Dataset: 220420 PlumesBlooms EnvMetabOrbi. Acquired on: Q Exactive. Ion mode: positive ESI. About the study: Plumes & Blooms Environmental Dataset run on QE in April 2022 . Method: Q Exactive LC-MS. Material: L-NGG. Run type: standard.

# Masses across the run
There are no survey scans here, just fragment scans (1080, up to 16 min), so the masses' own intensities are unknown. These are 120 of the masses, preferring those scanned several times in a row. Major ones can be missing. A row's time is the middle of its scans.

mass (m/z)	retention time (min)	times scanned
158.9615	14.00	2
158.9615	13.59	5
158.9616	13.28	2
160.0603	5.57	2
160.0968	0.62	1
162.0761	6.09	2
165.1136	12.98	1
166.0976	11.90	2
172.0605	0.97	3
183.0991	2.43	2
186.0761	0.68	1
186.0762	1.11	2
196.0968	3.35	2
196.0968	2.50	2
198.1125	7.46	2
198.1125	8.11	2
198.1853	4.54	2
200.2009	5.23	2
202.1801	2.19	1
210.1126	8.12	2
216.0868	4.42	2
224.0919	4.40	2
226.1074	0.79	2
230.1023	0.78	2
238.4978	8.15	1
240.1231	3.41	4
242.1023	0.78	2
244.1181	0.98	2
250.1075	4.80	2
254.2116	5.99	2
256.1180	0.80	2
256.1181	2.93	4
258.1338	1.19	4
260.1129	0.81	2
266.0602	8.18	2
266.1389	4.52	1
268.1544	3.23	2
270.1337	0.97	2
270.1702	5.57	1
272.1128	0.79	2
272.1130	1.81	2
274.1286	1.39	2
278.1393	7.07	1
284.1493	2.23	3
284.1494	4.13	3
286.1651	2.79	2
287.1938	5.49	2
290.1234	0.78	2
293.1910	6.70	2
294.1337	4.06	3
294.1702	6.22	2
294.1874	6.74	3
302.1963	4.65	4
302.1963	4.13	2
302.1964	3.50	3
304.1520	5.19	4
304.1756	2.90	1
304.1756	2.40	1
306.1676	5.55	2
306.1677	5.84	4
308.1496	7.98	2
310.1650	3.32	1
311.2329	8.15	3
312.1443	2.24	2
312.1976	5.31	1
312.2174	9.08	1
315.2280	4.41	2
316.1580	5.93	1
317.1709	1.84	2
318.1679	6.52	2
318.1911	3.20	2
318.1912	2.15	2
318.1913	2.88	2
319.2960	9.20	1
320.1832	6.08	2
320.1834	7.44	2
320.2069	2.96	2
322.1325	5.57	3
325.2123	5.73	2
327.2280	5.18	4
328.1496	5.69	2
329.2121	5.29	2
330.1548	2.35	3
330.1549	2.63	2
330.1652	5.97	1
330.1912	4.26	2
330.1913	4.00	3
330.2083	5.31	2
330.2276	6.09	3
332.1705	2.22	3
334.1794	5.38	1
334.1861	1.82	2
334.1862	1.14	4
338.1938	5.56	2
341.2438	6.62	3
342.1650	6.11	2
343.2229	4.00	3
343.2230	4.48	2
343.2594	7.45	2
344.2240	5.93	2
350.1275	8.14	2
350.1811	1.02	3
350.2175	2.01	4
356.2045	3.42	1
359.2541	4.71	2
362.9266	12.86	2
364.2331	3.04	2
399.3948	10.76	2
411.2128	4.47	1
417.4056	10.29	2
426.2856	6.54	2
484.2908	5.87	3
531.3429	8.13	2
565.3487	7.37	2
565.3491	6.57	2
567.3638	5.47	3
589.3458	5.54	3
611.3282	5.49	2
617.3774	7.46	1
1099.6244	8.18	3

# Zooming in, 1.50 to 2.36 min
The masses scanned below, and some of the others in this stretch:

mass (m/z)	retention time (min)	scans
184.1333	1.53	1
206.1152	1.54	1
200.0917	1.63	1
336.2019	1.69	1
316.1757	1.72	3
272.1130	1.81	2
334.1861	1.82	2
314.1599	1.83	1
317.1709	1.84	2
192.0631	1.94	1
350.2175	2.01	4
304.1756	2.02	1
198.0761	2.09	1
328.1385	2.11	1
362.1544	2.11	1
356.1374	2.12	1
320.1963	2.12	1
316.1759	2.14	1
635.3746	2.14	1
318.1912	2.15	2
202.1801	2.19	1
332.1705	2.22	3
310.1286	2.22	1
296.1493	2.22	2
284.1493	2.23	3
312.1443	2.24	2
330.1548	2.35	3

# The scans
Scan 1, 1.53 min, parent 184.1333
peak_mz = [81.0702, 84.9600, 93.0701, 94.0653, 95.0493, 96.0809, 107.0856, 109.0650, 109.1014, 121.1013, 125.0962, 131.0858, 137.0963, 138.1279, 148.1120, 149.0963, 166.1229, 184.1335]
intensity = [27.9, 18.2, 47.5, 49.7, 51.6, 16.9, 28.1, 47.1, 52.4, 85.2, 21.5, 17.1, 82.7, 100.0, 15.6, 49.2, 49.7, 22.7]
Ion formula C10H18NO2+; adduct and structure open. Confidence 0.99.
Peaks:
  81.0702 C6H9+
  93.0701 C7H9+ (C3H9NO2 lost)
  94.0653 C6H8N+ (C4H10O2 lost)
  95.0493 C6H7O+ (C4H11NO lost)
  96.0809 C6H10N+ (C4H8O2 lost)
  107.0856 C8H11+ (C2H7NO2 lost)
  109.0650 C7H9O+ (C3H9NO lost)
  109.1014 C8H13+ (C2H5NO2 lost)
  121.1013 C9H13+ (CH5NO2 lost)
  125.0962 C8H13O+ (C2H5NO lost)
  131.0858 C10H11+ (2 H2O + NH3 lost)
  137.0963 C9H13O+ (CH5NO lost)
  138.1279 C9H16N+ (CH2O2 lost)
  148.1120 C10H14N+ (2 H2O lost)
  149.0963 C10H13O+ (H2O + NH3 lost)
  166.1229 C10H16NO+ (H2O lost)
  184.1335 C10H18NO2+ (precursor)

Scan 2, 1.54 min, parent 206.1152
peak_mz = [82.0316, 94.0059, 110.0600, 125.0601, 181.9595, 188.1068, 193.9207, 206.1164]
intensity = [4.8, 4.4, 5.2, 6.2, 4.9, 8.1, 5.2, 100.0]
Ion formula C10H17NNaO2+; adduct and structure open. This ion alone may not settle the call.

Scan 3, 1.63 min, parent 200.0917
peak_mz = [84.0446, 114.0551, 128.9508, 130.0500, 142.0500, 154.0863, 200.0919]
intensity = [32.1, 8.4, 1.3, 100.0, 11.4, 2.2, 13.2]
Ion formula C9H14NO4+; adduct and structure open. Confidence 0.99. Likely class: Carboxylic acids and derivatives.
Peaks:
  84.0446 C4H6NO+
  114.0551 C5H8NO2+ (C4H6O2 lost)
  200.0919 C9H14NO4+ (precursor)
Structure candidates for C9H13NO4 [M+H]+, most likely first:
  5-oxo-1-(3-oxobutyl)pyrrolidine-2-carboxylic acid, CC(=O)CCN1C(=O)CCC1C(=O)O: 0.24
  1-butanoyl-5-oxopyrrolidine-2-carboxylic acid, CCCC(=O)N1C(=O)CCC1C(=O)O: 0.04
  O=C1CCC(C(=O)OCC=CCO)N1 (in silico): 0.03
  not listed: 0.69

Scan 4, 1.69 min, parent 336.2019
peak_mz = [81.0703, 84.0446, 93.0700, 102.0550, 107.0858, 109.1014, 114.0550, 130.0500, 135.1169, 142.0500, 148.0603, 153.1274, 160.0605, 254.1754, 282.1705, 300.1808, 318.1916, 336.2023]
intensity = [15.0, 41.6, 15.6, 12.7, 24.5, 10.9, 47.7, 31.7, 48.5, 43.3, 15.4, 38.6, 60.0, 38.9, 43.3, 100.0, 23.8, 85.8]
Likely formula C15H29NO7 ([M+H]+, ion C15H30NO7+). Confidence 0.99.
Peaks:
  81.0703 C6H9+
  84.0446 C4H6NO+
  93.0700 C7H9+
  102.0550 C4H8NO2+
  107.0858 C8H11+
  109.1014 C8H13+
  114.0550 C5H8NO2+
  135.1169 C10H15+
  148.0603 C5H10NO4+
  153.1274 C10H17O+
  160.0605 C6H10NO4+
  254.1754 C14H24NO3+
  282.1705 C15H24NO4+ (3 H2O lost)
  300.1808 C15H26NO5+ (2 H2O lost)
  318.1916 C15H28NO6+ (H2O lost)
  336.2023 C15H30NO7+ (precursor)

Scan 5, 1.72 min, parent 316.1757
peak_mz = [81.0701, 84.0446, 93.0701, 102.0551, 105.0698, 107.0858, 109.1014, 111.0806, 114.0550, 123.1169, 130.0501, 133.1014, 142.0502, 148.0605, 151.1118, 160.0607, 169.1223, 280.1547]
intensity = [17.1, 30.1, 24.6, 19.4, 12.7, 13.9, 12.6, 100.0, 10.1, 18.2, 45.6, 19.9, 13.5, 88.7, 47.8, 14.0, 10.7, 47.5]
Likely formula C15H25NO6 ([M+H]+, ion C15H26NO6+). Confidence 0.79.
Peaks:
  81.0701 C6H9+
  84.0446 C4H6NO+
  93.0701 C7H9+
  102.0551 C4H8NO2+
  105.0698 C8H9+
  107.0858 C8H11+
  109.1014 C8H13+
  111.0806 C7H11O+
  114.0550 C5H8NO2+
  123.1169 C9H15+
  133.1014 C10H13+
  148.0605 C5H10NO4+
  151.1118 C10H15O+
  160.0607 C6H10NO4+
  169.1223 C10H17O2+
  280.1547 C15H22NO4+ (2 H2O lost)

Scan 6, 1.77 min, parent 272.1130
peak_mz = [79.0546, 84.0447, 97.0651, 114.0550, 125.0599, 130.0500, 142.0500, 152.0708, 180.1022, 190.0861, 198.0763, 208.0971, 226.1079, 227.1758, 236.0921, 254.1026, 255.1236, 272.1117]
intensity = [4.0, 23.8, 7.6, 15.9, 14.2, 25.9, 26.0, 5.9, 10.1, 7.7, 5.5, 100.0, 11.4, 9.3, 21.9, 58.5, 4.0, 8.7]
Ion formula C12H18NO6+; adduct and structure open. Confidence 1.00. Likely class: Carboxylic acids and derivatives.
Peaks:
  84.0447 C4H6NO+
  97.0651 C6H9O+
  114.0550 C5H8NO2+
  125.0599 C7H9O2+
  152.0708 C8H10NO2+
  180.1022 C10H14NO2+ (C2H4O4 lost)
  190.0861 C11H12NO2+
  198.0763 C9H12NO4+ (C3H6O2 lost)
  208.0971 C11H14NO3+ (CH2O2 + H2O lost)
  226.1079 C11H16NO4+ (CH2O2 lost)
  236.0921 C12H14NO4+ (2 H2O lost)
  254.1026 C12H16NO5+ (H2O lost)
  272.1117 C12H18NO6+ (precursor)

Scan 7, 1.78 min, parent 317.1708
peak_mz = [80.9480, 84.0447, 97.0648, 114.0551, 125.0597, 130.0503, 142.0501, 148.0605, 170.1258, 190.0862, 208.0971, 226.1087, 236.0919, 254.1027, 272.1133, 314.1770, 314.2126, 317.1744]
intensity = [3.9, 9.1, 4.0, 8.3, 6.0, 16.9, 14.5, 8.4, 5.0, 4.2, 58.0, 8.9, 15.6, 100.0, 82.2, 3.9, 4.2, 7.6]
Ion formula probably C14H25N2O6+. Confidence 0.70.
Peaks:
  84.0447 C4H6NO+
  97.0648 C6H9O+
  114.0551 C5H8NO2+
  125.0597 C7H9O2+
  148.0605 C5H10NO4+
  190.0862 C11H12NO2+
  208.0971 C11H14NO3+
  236.0919 C12H14NO4+
  254.1027 C12H16NO5+
  272.1133 C12H18NO6+ (C2H7N lost)
  317.1744 C14H25N2O6+ (precursor)

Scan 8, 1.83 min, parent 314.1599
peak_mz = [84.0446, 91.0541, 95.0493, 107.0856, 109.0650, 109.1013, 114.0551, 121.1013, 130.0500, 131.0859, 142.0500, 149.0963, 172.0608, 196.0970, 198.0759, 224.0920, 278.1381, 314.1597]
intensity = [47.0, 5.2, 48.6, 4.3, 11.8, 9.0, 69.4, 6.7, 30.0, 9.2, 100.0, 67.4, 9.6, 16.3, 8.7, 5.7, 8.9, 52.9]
Ion formula C15H24NO6+; adduct and structure open. Confidence 1.00.
Peaks:
  84.0446 C4H6NO+
  91.0541 C7H7+
  95.0493 C6H7O+
  107.0856 C8H11+
  109.0650 C7H9O+
  109.1013 C8H13+
  114.0551 C5H8NO2+
  121.1013 C9H13+
  131.0859 C10H11+
  149.0963 C10H13O+
  172.0608 C7H10NO4+
  196.0970 C10H14NO3+
  198.0759 C9H12NO4+
  224.0920 C11H14NO4+ (C4H10O2 lost)
  278.1381 C15H20NO4+ (2 H2O lost)
  314.1597 C15H24NO6+ (precursor)

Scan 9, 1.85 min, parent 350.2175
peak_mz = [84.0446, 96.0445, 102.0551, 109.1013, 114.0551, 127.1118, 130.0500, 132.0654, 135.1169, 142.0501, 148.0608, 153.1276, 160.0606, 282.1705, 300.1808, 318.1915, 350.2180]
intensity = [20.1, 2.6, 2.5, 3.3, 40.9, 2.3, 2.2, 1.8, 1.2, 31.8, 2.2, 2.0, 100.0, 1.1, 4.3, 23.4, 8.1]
Likely formula C16H31NO7 ([M+H]+, ion C16H32NO7+). Confidence 0.81.
Peaks:
  84.0446 C4H6NO+
  114.0551 C5H8NO2+
  160.0606 C6H10NO4+
  300.1808 C15H26NO5+
  318.1915 C15H28NO6+ (CH4O lost)
  350.2180 C16H32NO7+ (precursor)

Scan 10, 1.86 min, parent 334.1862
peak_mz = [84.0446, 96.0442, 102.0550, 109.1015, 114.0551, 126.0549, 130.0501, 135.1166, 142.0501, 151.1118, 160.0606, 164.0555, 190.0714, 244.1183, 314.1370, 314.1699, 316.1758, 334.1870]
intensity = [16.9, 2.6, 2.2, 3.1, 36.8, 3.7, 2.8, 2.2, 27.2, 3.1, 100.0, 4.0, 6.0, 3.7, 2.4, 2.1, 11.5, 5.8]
Likely formula C15H27NO7 ([M+H]+, ion C15H28NO7+). Confidence 0.96. Likely class: Carboxylic acids and derivatives.
Peaks:
  84.0446 C4H6NO+
  114.0551 C5H8NO2+
  160.0606 C6H10NO4+
  190.0714 C7H12NO5+
  316.1758 C15H26NO6+ (H2O lost)
  334.1870 C15H28NO7+ (precursor)

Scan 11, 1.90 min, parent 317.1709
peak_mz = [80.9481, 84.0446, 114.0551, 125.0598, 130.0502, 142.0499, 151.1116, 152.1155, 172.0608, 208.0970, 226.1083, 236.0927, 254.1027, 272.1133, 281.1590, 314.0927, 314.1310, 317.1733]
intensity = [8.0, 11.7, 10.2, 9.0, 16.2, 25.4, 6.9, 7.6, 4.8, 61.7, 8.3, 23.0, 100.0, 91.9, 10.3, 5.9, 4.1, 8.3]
Ion formula probably C14H25N2O6+. Confidence 0.70.
Peaks:
  84.0446 C4H6NO+
  114.0551 C5H8NO2+
  125.0598 C7H9O2+
  151.1116 C10H15O+
  172.0608 C7H10NO4+
  208.0970 C11H14NO3+
  226.1083 C11H16NO4+ (C3H9NO2 lost)
  236.0927 C12H14NO4+
  254.1027 C12H16NO5+
  272.1133 C12H18NO6+ (C2H7N lost)
  317.1733 C14H25N2O6+ (precursor)

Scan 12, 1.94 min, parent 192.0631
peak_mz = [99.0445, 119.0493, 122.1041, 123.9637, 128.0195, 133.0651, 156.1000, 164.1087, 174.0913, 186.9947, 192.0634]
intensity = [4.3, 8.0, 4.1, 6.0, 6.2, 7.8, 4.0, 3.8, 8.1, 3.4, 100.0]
Ion formula C8H11NNaO3+; adduct and structure open. This ion alone may not settle the call.

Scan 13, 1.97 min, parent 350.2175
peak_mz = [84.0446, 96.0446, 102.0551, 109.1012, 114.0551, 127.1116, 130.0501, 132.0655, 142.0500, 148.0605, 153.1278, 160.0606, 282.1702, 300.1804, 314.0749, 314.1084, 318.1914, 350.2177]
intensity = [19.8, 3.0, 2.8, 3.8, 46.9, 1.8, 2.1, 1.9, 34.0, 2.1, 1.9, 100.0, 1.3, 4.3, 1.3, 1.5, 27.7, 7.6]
Likely formula C16H31NO7 ([M+H]+, ion C16H32NO7+). Confidence 0.81.
Peaks:
  84.0446 C4H6NO+
  114.0551 C5H8NO2+
  160.0606 C6H10NO4+
  300.1804 C15H26NO5+
  318.1914 C15H28NO6+ (CH4O lost)
  350.2177 C16H32NO7+ (precursor)

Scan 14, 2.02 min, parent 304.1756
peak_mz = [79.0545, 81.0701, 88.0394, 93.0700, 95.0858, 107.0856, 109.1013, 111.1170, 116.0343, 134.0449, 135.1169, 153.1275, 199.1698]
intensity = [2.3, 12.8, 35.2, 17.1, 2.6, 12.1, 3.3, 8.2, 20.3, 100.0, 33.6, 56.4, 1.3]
Likely formula C14H25NO6 ([M+H]+, ion C14H26NO6+). Confidence 0.94.
Peaks:
  81.0701 C6H9+
  88.0394 C3H6NO2+
  93.0700 C7H9+
  107.0856 C8H11+
  111.1170 C8H15+
  116.0343 C4H6NO3+
  134.0449 C4H8NO4+
  135.1169 C10H15+
  153.1275 C10H17O+
Structure candidates for C14H25NO6 [M+H]+, most likely first:
  3-hydroxydecanoyl aspartic acid, CCCCCCCC(O)CC(=O)NC(CC(=O)O)C(=O)O (in silico): 0.15
  not listed: 0.85

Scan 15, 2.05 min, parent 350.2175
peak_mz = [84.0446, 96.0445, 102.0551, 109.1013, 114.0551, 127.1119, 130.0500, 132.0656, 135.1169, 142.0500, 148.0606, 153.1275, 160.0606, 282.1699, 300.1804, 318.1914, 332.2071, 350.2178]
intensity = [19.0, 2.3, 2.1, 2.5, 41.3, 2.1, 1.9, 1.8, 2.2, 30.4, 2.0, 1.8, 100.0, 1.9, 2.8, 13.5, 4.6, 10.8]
Likely formula C16H31NO7 ([M+H]+, ion C16H32NO7+). Confidence 0.81. Likely class: Carboxylic acids and derivatives.
Peaks:
  84.0446 C4H6NO+
  114.0551 C5H8NO2+
  160.0606 C6H10NO4+
  318.1914 C15H28NO6+ (CH4O lost)
  332.2071 C16H30NO6+ (H2O lost)
  350.2178 C16H32NO7+ (precursor)

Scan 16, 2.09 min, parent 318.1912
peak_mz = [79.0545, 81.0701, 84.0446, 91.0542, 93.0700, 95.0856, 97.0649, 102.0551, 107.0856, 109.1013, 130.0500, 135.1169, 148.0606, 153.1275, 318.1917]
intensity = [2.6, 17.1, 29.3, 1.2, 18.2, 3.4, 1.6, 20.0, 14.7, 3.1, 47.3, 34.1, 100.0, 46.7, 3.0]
Ion formula C15H28NO6+; adduct and structure open. Confidence 1.00. Likely class: Carboxylic acids and derivatives.
Peaks:
  81.0701 C6H9+
  84.0446 C4H6NO+
  93.0700 C7H9+
  102.0551 C4H8NO2+
  107.0856 C8H11+
  135.1169 C10H15+
  148.0606 C5H10NO4+
  153.1275 C10H17O+
  318.1917 C15H28NO6+ (precursor)

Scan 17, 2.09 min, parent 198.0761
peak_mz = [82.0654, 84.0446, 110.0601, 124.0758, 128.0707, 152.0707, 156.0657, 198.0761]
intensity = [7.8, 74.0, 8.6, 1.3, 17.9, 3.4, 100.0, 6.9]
Ion formula C9H12NO4+; adduct and structure open. Confidence 1.00.
Peaks:
  82.0654 C5H8N+
  84.0446 C4H6NO+
  110.0601 C6H8NO+ (C3H4O3 lost)
  128.0707 C6H10NO2+ (C3H2O2 lost)
  156.0657 C7H10NO3+ (C2H2O lost)
  198.0761 C9H12NO4+ (precursor)

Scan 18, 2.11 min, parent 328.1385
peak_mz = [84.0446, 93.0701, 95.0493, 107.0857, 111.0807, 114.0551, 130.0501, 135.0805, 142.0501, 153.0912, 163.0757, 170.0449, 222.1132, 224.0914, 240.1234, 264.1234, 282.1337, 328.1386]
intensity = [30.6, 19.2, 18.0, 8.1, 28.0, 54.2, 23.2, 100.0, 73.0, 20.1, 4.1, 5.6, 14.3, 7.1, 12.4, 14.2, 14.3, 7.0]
Ion formula probably C15H22NO7+. Confidence 0.69.
Peaks:
  84.0446 C4H6NO+
  93.0701 C7H9+
  95.0493 C6H7O+
  107.0857 C8H11+
  111.0807 C7H11O+
  114.0551 C5H8NO2+
  135.0805 C9H11O+
  153.0912 C9H13O2+
  163.0757 C10H11O2+
  170.0449 C7H8NO4+
  222.1132 C12H16NO3+
  224.0914 C11H14NO4+
  240.1234 C12H18NO4+ (C3H4O3 lost)
  264.1234 C14H18NO4+ (CH2O2 + H2O lost)
  282.1337 C14H20NO5+ (CH2O2 lost)
  328.1386 C15H22NO7+ (precursor)

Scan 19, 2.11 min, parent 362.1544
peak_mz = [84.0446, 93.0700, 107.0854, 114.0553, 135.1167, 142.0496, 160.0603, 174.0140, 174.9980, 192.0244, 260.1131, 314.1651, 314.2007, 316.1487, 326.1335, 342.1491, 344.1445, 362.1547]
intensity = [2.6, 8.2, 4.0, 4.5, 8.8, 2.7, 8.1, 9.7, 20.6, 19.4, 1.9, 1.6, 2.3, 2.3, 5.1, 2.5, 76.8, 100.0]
Mass differences fit H2O to 344.1445. By mass alone: 135.1167 C10H15+, 114.0553 C5H8NO2+, 107.0854 C8H11+, 93.0700 C7H9+. Candidate ion formulas, none certain: C12H25N3NaO8+, score 0.14. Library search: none.

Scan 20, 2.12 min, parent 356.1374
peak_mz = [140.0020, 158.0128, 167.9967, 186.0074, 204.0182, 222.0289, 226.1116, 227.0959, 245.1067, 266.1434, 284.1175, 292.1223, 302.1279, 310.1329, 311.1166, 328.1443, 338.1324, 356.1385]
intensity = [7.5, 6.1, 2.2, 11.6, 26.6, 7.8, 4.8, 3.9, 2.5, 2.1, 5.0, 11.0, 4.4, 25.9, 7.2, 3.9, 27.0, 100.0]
Likely formula C16H22ClN3O4 ([M+H]+, ion C16H23ClN3O4+). Confidence 0.81.
Peaks:
  140.0020 C5H3ClN3+
  167.9967 C6H3ClN3O+
  186.0074 C6H5ClN3O2+
  204.0182 C6H7ClN3O3+
  222.0289 C6H9ClN3O4+
  226.1116 C11H17ClN3+
  292.1223 C15H19ClN3O+ (CH2O2 + H2O lost)
  302.1279 C13H21ClN3O3+ (C3H2O lost)
  310.1329 C15H21ClN3O2+ (CH2O2 lost)
  311.1166 C15H20ClN2O3+ (CH3NO lost)
  356.1385 C16H23ClN3O4+ (precursor)
Structure candidates for C16H22ClN3O4 [M+H]+, most likely first:
  Cn1c(CCC(O)C(=O)O)nc2cc(N(CCO)CCCl)ccc21 (in silico): 0.11
  CC1(C)C2CC(Nc3cnn(CC(=O)O)c(=O)c3Cl)C(C)(O)C1C2: 0.09
  CC1(Nc2cnn(CC(=O)O)c(=O)c2Cl)CCC2CC1(O)C2(C)C: 0.05
  not listed: 0.75

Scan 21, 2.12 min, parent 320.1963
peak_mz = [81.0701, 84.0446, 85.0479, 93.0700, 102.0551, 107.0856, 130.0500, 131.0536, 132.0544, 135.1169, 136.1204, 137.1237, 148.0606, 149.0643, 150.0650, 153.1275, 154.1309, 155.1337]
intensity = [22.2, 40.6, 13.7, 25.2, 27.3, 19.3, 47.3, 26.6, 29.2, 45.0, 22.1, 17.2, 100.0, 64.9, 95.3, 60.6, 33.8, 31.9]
By mass alone: 153.1275 C10H17O+, 135.1169 C10H15+, 107.0856 C8H11+, 102.0551 C4H8NO2+, 93.0700 C7H9+, 84.0446 C4H6NO+, 81.0701 C6H9+. Commonly read as 84.0446 (glutamate or glutamine fragment), though other structures fit. No confident formula. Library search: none.

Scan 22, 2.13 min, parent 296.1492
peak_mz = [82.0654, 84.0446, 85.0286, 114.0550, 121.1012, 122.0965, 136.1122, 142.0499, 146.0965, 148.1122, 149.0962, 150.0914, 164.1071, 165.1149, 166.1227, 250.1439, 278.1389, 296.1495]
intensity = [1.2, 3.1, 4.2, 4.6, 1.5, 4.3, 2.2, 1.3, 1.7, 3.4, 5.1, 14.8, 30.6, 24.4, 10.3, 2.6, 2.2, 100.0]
Likely formula C15H21NO5 ([M+H]+, ion C15H22NO5+). Confidence 0.91. Likely class: Carboxylic acids and derivatives.
Peaks:
  84.0446 C4H6NO+
  85.0286 C4H5O2+
  114.0550 C5H8NO2+
  121.1012 C9H13+
  122.0965 C8H12N+
  136.1122 C9H14N+
  146.0965 C10H12N+
  148.1122 C10H14N+
  149.0962 C10H13O+
  150.0914 C9H12NO+
  164.1071 C10H14NO+
  165.1149 C10H15NO+•
  166.1227 C10H16NO+
  250.1439 C14H20NO3+ (CH2O2 lost)
  278.1389 C15H20NO4+ (H2O lost)
  296.1495 C15H22NO5+ (precursor)

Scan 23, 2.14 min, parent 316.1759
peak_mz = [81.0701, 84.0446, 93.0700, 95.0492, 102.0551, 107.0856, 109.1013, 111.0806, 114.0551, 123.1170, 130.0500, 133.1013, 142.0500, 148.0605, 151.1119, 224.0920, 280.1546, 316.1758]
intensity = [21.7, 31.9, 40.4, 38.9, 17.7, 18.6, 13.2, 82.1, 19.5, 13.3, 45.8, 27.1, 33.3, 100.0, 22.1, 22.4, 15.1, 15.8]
Likely formula C15H25NO6 ([M+H]+, ion C15H26NO6+). Confidence 0.80.
Peaks:
  81.0701 C6H9+
  84.0446 C4H6NO+
  93.0700 C7H9+
  95.0492 C6H7O+
  102.0551 C4H8NO2+
  107.0856 C8H11+
  109.1013 C8H13+
  111.0806 C7H11O+
  114.0551 C5H8NO2+
  123.1170 C9H15+
  133.1013 C10H13+
  148.0605 C5H10NO4+
  151.1119 C10H15O+
  280.1546 C15H22NO4+ (2 H2O lost)
  316.1758 C15H26NO6+ (precursor)

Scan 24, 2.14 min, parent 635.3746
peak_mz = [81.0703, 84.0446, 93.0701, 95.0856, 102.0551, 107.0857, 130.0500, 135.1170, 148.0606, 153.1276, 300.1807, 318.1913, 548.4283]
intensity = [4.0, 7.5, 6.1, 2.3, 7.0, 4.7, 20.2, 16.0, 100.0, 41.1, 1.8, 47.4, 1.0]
Likely formula C15H27NO6 ([2M+H]+, ion C30H55N2O12+). This ion alone may not settle the call. Confidence 0.74.
Peaks:
  84.0446 C4H6NO+
  93.0701 C7H9+
  102.0551 C4H8NO2+
  107.0857 C8H11+
  135.1170 C10H15+
  148.0606 C5H10NO4+
  153.1276 C10H17O+
  318.1913 C15H28NO6+

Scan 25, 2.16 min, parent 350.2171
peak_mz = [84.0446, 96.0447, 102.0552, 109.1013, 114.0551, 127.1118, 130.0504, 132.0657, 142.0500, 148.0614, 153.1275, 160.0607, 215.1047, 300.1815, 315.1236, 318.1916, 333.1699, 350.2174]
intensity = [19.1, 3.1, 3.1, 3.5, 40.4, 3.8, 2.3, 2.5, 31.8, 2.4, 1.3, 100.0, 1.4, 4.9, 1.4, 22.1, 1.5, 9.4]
Likely formula C16H31NO7 ([M+H]+, ion C16H32NO7+). Confidence 0.81. Likely class: Carboxylic acids and derivatives.
Peaks:
  84.0446 C4H6NO+
  114.0551 C5H8NO2+
  160.0607 C6H10NO4+
  300.1815 C15H26NO5+
  318.1916 C15H28NO6+ (CH4O lost)
  350.2174 C16H32NO7+ (precursor)

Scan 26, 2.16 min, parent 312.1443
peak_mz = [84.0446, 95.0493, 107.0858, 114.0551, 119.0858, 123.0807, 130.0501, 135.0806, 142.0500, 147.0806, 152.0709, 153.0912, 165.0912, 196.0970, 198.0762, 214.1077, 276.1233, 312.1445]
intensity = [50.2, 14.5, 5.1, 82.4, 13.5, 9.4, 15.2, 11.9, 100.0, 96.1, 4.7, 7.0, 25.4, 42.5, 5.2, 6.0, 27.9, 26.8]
Likely formula C15H21NO6 ([M+H]+, ion C15H22NO6+). Confidence 0.84.
Peaks:
  84.0446 C4H6NO+
  95.0493 C6H7O+
  107.0858 C8H11+
  114.0551 C5H8NO2+
  119.0858 C9H11+
  123.0807 C8H11O+
  135.0806 C9H11O+
  147.0806 C10H11O+
  152.0709 C8H10NO2+
  153.0912 C9H13O2+
  165.0912 C10H13O2+
  196.0970 C10H14NO3+
  198.0762 C9H12NO4+
  214.1077 C10H16NO4+ (C5H6O2 lost)
  276.1233 C15H18NO4+ (2 H2O lost)
  312.1445 C15H22NO6+ (precursor)

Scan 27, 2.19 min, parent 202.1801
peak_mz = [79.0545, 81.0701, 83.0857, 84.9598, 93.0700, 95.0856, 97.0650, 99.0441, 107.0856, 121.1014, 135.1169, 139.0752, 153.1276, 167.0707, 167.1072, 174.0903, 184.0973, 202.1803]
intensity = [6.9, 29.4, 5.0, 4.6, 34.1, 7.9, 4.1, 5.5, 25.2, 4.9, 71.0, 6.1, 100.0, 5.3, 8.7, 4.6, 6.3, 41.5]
Likely formula C11H20O2 ([M+NH4]+, ion C11H24NO2+). Confidence 0.98.
Peaks:
  79.0545 C6H7+
  81.0701 C6H9+
  83.0857 C6H11+
  93.0700 C7H9+
  95.0856 C7H11+
  97.0650 C6H9O+
  99.0441 C5H7O2+
  107.0856 C8H11+
  121.1014 C9H13+
  135.1169 C10H15+
  153.1276 C10H17O+
  202.1803 C11H24NO2+ (precursor)

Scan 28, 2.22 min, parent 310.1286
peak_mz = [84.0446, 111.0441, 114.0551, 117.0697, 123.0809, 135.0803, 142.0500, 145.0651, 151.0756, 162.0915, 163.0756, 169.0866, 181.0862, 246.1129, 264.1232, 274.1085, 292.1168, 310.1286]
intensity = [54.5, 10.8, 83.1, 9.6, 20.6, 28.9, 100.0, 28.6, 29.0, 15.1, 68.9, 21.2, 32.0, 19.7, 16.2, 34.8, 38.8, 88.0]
Ion formula C15H20NO6+; adduct and structure open. Confidence 1.00.
Peaks:
  84.0446 C4H6NO+
  111.0441 C6H7O2+
  114.0551 C5H8NO2+
  117.0697 C9H9+
  123.0809 C8H11O+
  135.0803 C9H11O+
  145.0651 C10H9O+
  151.0756 C9H11O2+
  162.0915 C10H12NO+
  163.0756 C10H11O2+
  169.0866 C9H13O3+
  181.0862 C10H13O3+
  246.1129 C14H16NO3+ (CH2O2 + H2O lost)
  264.1232 C14H18NO4+ (CH2O2 lost)
  274.1085 C15H16NO4+ (2 H2O lost)
  310.1286 C15H20NO6+ (precursor)

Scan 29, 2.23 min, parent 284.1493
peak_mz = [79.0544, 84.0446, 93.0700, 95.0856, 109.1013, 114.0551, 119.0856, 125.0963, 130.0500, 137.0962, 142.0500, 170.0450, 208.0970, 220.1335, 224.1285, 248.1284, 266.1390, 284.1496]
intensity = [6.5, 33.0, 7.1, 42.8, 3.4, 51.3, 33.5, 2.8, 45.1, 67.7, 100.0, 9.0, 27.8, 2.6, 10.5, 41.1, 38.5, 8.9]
Ion formula C14H22NO5+; adduct and structure open. Confidence 1.00.
Peaks:
  79.0544 C6H7+
  84.0446 C4H6NO+
  93.0700 C7H9+
  95.0856 C7H11+
  114.0551 C5H8NO2+
  119.0856 C9H11+
  137.0962 C9H13O+
  170.0450 C7H8NO4+
  208.0970 C11H14NO3+ (C3H8O2 lost)
  224.1285 C12H18NO3+ (C2H4O2 lost)
  248.1284 C14H18NO3+ (2 H2O lost)
  266.1390 C14H20NO4+ (H2O lost)
  284.1496 C14H22NO5+ (precursor)

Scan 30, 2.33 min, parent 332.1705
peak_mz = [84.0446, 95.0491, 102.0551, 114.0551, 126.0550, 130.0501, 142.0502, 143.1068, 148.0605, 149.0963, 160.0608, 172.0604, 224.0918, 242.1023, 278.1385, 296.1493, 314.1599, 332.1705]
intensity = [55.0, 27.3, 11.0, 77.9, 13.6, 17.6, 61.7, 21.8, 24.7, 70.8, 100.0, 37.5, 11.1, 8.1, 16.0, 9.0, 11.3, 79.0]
Ion formula C15H26NO7+; adduct and structure open. Confidence 1.00.
Peaks:
  84.0446 C4H6NO+
  95.0491 C6H7O+
  102.0551 C4H8NO2+
  114.0551 C5H8NO2+
  126.0550 C6H8NO2+
  143.1068 C8H15O2+
  148.0605 C5H10NO4+
  149.0963 C10H13O+
  160.0608 C6H10NO4+
  172.0604 C7H10NO4+
  242.1023 C11H16NO5+ (C4H10O2 lost)
  278.1385 C15H20NO4+ (3 H2O lost)
  296.1493 C15H22NO5+ (2 H2O lost)
  314.1599 C15H24NO6+ (H2O lost)
  332.1705 C15H26NO7+ (precursor)

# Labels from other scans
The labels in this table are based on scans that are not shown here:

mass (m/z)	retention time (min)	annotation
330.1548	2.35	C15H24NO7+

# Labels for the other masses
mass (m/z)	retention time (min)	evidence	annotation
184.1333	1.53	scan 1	C10H18NO2+
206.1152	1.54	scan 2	probably C10H17NNaO2+
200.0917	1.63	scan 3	C9H14NO4+
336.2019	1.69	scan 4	probably C15H29NO7 [M+H]+
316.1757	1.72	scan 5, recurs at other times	probably C15H25NO6 [M+H]+ (perhaps background, or a peak's tail)
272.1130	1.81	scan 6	C12H18NO6+
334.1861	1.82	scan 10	probably C15H27NO7 [M+H]+
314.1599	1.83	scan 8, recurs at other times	C15H24NO6+ (perhaps background, or a peak's tail)
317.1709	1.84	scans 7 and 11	tentatively C14H25N2O6+
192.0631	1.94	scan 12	probably C8H11NNaO3+
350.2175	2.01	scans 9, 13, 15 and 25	probably C16H31NO7 [M+H]+
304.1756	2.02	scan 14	probably C14H25NO6 [M+H]+
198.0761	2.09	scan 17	C9H12NO4+
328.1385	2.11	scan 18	tentatively C15H22NO7+
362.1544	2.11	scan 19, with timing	probably [M+2Na-H]+ of the molecule that gives 635.3746 (C15H27NO6)
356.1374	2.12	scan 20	probably C16H22ClN3O4 [M+H]+
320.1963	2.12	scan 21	unknown
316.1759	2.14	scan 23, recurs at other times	probably C15H25NO6 [M+H]+ (perhaps background, or a peak's tail)
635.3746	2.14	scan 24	probably C15H27NO6 [2M+H]+
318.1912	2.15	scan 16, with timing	probably [M+H]+ of the molecule that gives 635.3746 (C15H27NO6)
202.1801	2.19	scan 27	probably C11H20O2 [M+NH4]+
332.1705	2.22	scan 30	C15H26NO7+
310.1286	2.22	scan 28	C15H20NO6+
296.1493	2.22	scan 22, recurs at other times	probably C15H21NO5 [M+H]+ (perhaps background, or a peak's tail)
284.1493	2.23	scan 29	C14H22NO5+
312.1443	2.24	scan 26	probably C15H21NO6 [M+H]+

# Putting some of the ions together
- At 2.14 min, 3 masses probably come from one molecule, C15H27NO6: 635.3746 [2M+H]+, 318.1912 [M+H]+ and 362.1544 [M+2Na-H]+.